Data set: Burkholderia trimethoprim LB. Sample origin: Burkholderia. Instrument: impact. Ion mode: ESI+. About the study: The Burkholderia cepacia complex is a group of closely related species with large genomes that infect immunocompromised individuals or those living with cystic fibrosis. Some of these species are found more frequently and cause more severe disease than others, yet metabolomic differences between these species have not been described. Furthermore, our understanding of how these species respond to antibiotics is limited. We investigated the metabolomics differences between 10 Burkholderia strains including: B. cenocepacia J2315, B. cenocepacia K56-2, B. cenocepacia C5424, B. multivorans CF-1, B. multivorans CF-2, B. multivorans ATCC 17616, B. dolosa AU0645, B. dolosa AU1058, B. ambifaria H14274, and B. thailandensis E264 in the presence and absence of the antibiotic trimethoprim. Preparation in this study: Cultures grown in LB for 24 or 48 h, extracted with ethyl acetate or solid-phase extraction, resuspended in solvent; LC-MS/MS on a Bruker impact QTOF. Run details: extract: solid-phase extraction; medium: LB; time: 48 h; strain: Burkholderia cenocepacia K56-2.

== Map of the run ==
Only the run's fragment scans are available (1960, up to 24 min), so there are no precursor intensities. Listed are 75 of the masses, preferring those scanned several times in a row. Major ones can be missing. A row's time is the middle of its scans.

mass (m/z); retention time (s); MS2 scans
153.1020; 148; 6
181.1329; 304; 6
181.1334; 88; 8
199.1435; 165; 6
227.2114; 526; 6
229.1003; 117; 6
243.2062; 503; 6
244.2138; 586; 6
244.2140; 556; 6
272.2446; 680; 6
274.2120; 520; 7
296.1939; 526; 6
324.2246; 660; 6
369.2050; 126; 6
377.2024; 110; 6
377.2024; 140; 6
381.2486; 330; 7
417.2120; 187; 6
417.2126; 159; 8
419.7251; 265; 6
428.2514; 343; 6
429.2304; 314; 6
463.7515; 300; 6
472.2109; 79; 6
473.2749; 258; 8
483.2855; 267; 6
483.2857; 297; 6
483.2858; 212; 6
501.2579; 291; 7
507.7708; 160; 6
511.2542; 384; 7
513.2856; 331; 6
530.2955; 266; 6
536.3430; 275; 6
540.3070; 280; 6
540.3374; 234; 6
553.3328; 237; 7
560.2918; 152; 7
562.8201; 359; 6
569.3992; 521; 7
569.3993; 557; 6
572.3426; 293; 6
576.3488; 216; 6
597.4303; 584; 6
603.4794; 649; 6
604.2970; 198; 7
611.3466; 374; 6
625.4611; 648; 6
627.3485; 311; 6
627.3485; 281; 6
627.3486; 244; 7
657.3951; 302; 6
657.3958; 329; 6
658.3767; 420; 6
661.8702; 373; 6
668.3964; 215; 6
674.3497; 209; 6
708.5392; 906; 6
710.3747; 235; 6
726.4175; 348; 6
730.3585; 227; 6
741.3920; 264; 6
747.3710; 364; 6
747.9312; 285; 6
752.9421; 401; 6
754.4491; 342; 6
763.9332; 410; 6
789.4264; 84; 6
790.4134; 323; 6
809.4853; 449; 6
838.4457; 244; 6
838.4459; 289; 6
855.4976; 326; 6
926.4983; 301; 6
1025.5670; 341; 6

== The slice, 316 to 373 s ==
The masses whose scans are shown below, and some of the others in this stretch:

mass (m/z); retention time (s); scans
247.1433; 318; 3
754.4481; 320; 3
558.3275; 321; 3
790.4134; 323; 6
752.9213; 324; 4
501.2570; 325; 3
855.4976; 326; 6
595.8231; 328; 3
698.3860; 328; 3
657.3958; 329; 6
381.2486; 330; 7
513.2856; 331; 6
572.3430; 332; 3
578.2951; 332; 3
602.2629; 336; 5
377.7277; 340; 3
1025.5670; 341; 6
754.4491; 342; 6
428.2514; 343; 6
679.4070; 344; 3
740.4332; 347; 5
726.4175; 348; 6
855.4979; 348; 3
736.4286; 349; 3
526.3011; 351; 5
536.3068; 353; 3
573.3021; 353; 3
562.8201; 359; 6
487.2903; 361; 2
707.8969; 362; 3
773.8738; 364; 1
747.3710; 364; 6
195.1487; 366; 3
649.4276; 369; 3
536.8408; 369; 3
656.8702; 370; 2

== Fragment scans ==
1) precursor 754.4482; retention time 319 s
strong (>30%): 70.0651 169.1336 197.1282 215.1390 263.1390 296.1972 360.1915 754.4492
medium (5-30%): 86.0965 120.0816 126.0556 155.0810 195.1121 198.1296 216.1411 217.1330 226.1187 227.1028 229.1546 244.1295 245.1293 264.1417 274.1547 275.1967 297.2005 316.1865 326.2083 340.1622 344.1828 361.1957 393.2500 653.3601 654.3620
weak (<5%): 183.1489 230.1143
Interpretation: C39H60N7O8+; most likely C39H59N7O8 as [M+H]+. No structure assigned. Likely class: Polypeptides.
Fragment ions: 754.4492 = C39H60N7O8+ (precursor) | 653.3601 = C38H47N5O5+• | 340.1622 = C14H22N5O5+ | 296.1972 = C15H26N3O3+ | 274.1547 = C15H20N3O2+ | 263.1390 = C14H19N2O3+ | 245.1293 = C14H17N2O2+ | 229.1546 = C11H21N2O3+ | 226.1187 = C10H16N3O3+ | 217.1330 = C13H17N2O+ | 215.1390 = C10H19N2O3+ | 197.1282 = C10H17N2O2+ | 195.1121 = C10H15N2O2+ | 183.1489 = C10H19N2O+ | 169.1336 = C9H17N2O+ | 155.0810 = C7H11N2O2+ | 126.0556 = C6H8NO2+ | 120.0816 = C8H10N+ | 86.0965 = C5H12N+ | 70.0651 = C4H8N+
Structure candidates for C39H59N7O8 [M+H]+, most likely first: CC(C)C(N)C(=O)N1CCCC1C(=O)NC(C(=O)NC(C(=O)N1CCCC1C(=O)N1CCCC1C(=O)NC(Cc1ccccc1)C(=O)O)C(C)C)C(C)C (in silico), p=12% | other, p=88%

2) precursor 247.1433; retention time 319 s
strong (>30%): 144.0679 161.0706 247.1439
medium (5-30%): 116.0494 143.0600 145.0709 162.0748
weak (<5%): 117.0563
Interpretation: Tentative composition C14H19N2O2+.
Fragment ions: 247.1439 = C14H19N2O2+ (precursor) | 161.0706 = C9H9N2O+ | 144.0679 = C9H8N2+• | 143.0600 = C9H7N2+ | 116.0494 = C8H6N+

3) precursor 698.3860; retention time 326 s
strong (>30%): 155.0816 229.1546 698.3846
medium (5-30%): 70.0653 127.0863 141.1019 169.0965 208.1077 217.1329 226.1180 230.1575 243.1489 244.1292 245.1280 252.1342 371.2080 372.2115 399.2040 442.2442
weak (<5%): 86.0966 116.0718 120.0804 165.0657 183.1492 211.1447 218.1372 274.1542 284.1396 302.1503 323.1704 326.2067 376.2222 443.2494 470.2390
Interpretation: C35H52N7O8+; most likely C35H51N7O8 as [M+H]+. No structure assigned.
Fragment ions: 698.3846 = C35H52N7O8+ (precursor) | 470.2390 = C24H32N5O5+ | 399.2040 = C21H27N4O4+ | 326.2067 = C16H28N3O4+ | 302.1503 = C16H20N3O3+ | 274.1542 = C15H20N3O2+ | 252.1342 = C12H18N3O3+ | 245.1280 = C14H17N2O2+ | 243.1489 = C15H19N2O+ | 229.1546 = C11H21N2O3+ | 226.1180 = C10H16N3O3+ | 217.1329 = C13H17N2O+ | 208.1077 = C10H14N3O2+ | 169.0965 = C8H13N2O2+ | 165.0657 = C8H9N2O2+ | 155.0816 = C7H11N2O2+ | 141.1019 = C7H13N2O+ | 127.0863 = C6H11N2O+ | 120.0804 = C8H10N+ | 70.0653 = C4H8N+

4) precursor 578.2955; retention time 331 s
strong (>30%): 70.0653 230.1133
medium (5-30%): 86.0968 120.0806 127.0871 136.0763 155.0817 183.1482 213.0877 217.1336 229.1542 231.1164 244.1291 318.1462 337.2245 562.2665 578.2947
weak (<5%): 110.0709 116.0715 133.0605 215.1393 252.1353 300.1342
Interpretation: Low-mass fragments fit 136.0763 C8H10NO+, 127.0871 C6H11N2O+, 120.0806 C8H10N+, 86.0968 C5H12N+, 70.0653 C4H8N+. Commonly read as 70.0653 (proline immonium), though other structures fit.

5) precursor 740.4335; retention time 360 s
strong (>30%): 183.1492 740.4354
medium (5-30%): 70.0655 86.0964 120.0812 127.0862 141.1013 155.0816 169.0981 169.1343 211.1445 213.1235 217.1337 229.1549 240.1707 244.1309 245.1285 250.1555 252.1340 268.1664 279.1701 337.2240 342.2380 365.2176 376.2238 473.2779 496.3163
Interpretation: C38H58N7O8+; most likely C38H57N7O8 as [M+H]+. No structure assigned. Likely class: Polypeptides.
Fragment ions: 740.4354 = C38H58N7O8+ (precursor) | 496.3163 = C29H42N3O4+ | 279.1701 = C15H23N2O3+ | 268.1664 = C13H22N3O3+ | 252.1340 = C12H18N3O3+ | 250.1555 = C13H20N3O2+ | 245.1285 = C14H17N2O2+ | 244.1309 = C11H14N7+ | 240.1707 = C12H22N3O2+ | 229.1549 = C11H21N2O3+ | 217.1337 = C13H17N2O+ | 213.1235 = C10H17N2O3+ | 211.1445 = C11H19N2O2+ | 183.1492 = C10H19N2O+ | 169.1343 = C9H17N2O+ | 169.0981 = C8H13N2O2+ | 155.0816 = C7H11N2O2+ | 127.0862 = C6H11N2O+ | 120.0812 = C8H10N+ | 86.0964 = C5H12N+ | 70.0655 = C4H8N+

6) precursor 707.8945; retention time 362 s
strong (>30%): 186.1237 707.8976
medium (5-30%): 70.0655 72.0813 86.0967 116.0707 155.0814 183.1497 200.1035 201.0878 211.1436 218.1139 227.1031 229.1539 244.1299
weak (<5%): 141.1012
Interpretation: Low-mass fragments fit 116.0707 C5H10NO2+, 86.0967 C5H12N+, 72.0813 C4H10N+, 70.0655 C4H8N+. Commonly read as 86.0967 (leucine or isoleucine immonium), 70.0655 (proline immonium), though other structures fit.

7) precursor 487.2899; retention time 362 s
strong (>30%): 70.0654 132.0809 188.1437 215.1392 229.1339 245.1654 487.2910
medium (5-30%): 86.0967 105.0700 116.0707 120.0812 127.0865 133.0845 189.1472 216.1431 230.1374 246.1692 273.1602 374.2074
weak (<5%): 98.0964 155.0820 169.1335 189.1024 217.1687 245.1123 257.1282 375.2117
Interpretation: C26H39N4O5+; most likely C26H38N4O5 as [M+H]+. No structure assigned. A better scan would help confirm this.
Fragment ions: 487.2910 = C26H39N4O5+ (precursor) | 374.2074 = C20H28N3O4+ | 273.1602 = C16H21N2O2+ | 257.1282 = C15H17N2O2+ | 245.1654 = C15H21N2O+ | 229.1339 = C14H17N2O+ | 215.1392 = C10H19N2O3+ | 189.1024 = C11H13N2O+ | 188.1437 = C13H18N+ | 132.0809 = C9H10N+ | 127.0865 = C6H11N2O+ | 120.0812 = C8H10N+ | 116.0707 = C5H10NO2+ | 105.0700 = C8H9+ | 98.0964 = C6H12N+ | 86.0967 = C5H12N+ | 70.0654 = C4H8N+

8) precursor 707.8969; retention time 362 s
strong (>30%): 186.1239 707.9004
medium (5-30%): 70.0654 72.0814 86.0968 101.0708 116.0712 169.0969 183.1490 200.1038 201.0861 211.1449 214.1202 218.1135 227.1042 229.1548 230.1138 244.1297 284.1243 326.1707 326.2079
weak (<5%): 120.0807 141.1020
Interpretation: Low-mass fragments fit 120.0807 C8H10N+, 116.0712 C5H10NO2+, 101.0708 C4H9N2O+, 86.0968 C5H12N+, 72.0814 C4H10N+, 70.0654 C4H8N+. Commonly read as 86.0968 (leucine or isoleucine immonium), 70.0654 (proline immonium), though other structures fit.

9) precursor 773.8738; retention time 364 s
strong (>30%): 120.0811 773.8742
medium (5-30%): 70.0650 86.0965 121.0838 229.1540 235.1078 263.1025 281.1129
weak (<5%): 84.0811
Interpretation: Low-mass fragments fit 120.0811 C8H10N+, 86.0965 C5H12N+, 84.0811 C5H10N+, 70.0650 C4H8N+. Commonly read as 120.0811 (phenylalanine immonium), 86.0965 (leucine or isoleucine immonium), though other structures fit.

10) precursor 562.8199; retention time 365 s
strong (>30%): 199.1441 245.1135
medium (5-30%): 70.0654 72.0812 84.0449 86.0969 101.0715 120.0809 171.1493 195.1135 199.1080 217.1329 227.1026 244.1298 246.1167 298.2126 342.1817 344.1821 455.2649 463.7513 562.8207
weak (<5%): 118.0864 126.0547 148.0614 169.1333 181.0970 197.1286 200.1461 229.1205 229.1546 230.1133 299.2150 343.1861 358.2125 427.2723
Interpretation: Low-mass fragments fit 120.0809 C8H10N+, 101.0715 C4H9N2O+, 86.0969 C5H12N+, 84.0449 C4H6NO+, 72.0812 C4H10N+, 70.0654 C4H8N+. Commonly read as 70.0654 (proline immonium), though other structures fit.

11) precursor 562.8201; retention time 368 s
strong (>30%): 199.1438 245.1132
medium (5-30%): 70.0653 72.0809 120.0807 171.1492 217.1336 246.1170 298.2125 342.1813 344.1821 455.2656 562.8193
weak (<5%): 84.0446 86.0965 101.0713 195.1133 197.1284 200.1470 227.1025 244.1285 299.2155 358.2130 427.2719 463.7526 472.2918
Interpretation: Low-mass fragments fit 120.0807 C8H10N+, 72.0809 C4H10N+, 70.0653 C4H8N+. Commonly read as 70.0653 (proline immonium), though other structures fit.

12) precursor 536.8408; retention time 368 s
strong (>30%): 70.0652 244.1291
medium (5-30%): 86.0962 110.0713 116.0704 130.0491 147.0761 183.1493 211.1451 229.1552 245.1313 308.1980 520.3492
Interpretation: Low-mass fragments fit 147.0761 C5H11N2O3+, 130.0491 C5H8NO3+, 116.0704 C5H10NO2+, 86.0962 C5H12N+, 70.0652 C4H8N+. Commonly read as 70.0652 (proline immonium), though other structures fit.

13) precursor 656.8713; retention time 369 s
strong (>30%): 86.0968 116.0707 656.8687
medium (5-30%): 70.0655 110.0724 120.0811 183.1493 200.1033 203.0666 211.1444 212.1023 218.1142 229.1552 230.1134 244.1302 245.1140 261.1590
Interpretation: Low-mass fragments fit 120.0811 C8H10N+, 116.0707 C5H10NO2+, 86.0968 C5H12N+, 70.0655 C4H8N+. Commonly read as 120.0811 (phenylalanine immonium), 86.0968 (leucine or isoleucine immonium), 70.0655 (proline immonium), though other structures fit.

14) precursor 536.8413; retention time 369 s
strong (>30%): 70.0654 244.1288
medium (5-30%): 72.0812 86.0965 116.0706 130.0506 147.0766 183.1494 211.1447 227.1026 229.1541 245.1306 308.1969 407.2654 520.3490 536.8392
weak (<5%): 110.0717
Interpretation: Low-mass fragments fit 130.0506 C5H8NO3+, 116.0706 C5H10NO2+, 86.0965 C5H12N+, 72.0812 C4H10N+, 70.0654 C4H8N+. Commonly read as 70.0654 (proline immonium), though other structures fit.

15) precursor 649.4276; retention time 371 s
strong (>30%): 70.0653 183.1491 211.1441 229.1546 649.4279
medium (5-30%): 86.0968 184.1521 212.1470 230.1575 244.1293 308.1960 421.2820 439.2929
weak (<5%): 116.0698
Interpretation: C33H57N6O7+; most likely C33H56N6O7 as [M+H]+. No structure assigned.
Fragment ions: 649.4279 = C33H57N6O7+ (precursor) | 421.2820 = C22H37N4O4+ | 308.1960 = C16H26N3O3+ | 244.1293 = C10H18N3O4+ | 229.1546 = C11H21N2O3+ | 211.1441 = C11H19N2O2+ | 183.1491 = C10H19N2O+ | 86.0968 = C5H12N+ | 70.0653 = C4H8N+

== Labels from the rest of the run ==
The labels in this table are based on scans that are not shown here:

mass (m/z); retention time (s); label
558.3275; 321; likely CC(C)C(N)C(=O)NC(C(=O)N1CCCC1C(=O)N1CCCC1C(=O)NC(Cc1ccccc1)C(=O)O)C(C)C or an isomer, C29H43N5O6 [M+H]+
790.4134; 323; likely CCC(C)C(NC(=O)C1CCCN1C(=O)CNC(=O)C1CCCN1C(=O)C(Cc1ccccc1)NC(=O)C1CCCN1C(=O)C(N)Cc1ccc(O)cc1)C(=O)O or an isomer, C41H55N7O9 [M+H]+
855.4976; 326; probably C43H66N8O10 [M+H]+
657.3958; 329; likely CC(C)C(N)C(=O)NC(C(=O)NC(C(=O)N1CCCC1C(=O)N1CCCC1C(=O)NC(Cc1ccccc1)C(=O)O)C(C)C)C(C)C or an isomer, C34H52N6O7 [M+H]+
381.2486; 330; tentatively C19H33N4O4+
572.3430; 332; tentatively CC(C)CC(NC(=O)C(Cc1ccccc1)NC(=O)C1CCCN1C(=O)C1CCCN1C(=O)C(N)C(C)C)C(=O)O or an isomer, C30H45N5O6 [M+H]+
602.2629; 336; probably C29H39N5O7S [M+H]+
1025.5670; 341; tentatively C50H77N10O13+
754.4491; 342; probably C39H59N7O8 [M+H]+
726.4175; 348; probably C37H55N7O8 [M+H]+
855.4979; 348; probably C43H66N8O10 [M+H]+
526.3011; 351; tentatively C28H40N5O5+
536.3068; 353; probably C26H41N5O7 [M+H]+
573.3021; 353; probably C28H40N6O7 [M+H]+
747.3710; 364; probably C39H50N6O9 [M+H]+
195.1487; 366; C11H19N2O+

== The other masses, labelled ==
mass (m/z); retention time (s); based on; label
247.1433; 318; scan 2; tentatively C14H19N2O2+
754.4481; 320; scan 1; probably C39H59N7O8 [M+H]+
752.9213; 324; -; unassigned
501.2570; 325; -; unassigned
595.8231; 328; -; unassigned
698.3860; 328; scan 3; probably C35H51N7O8 [M+H]+
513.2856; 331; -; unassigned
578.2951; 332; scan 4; unassigned
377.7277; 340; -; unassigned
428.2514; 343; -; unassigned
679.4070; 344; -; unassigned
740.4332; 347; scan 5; probably C38H57N7O8 [M+H]+
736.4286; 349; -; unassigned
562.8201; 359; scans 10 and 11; unassigned
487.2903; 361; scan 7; probably C26H38N4O5 [M+H]+
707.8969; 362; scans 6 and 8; unassigned
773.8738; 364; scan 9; unassigned
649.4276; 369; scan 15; probably C33H56N6O7 [M+H]+
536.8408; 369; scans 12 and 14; unassigned
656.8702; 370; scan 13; unassigned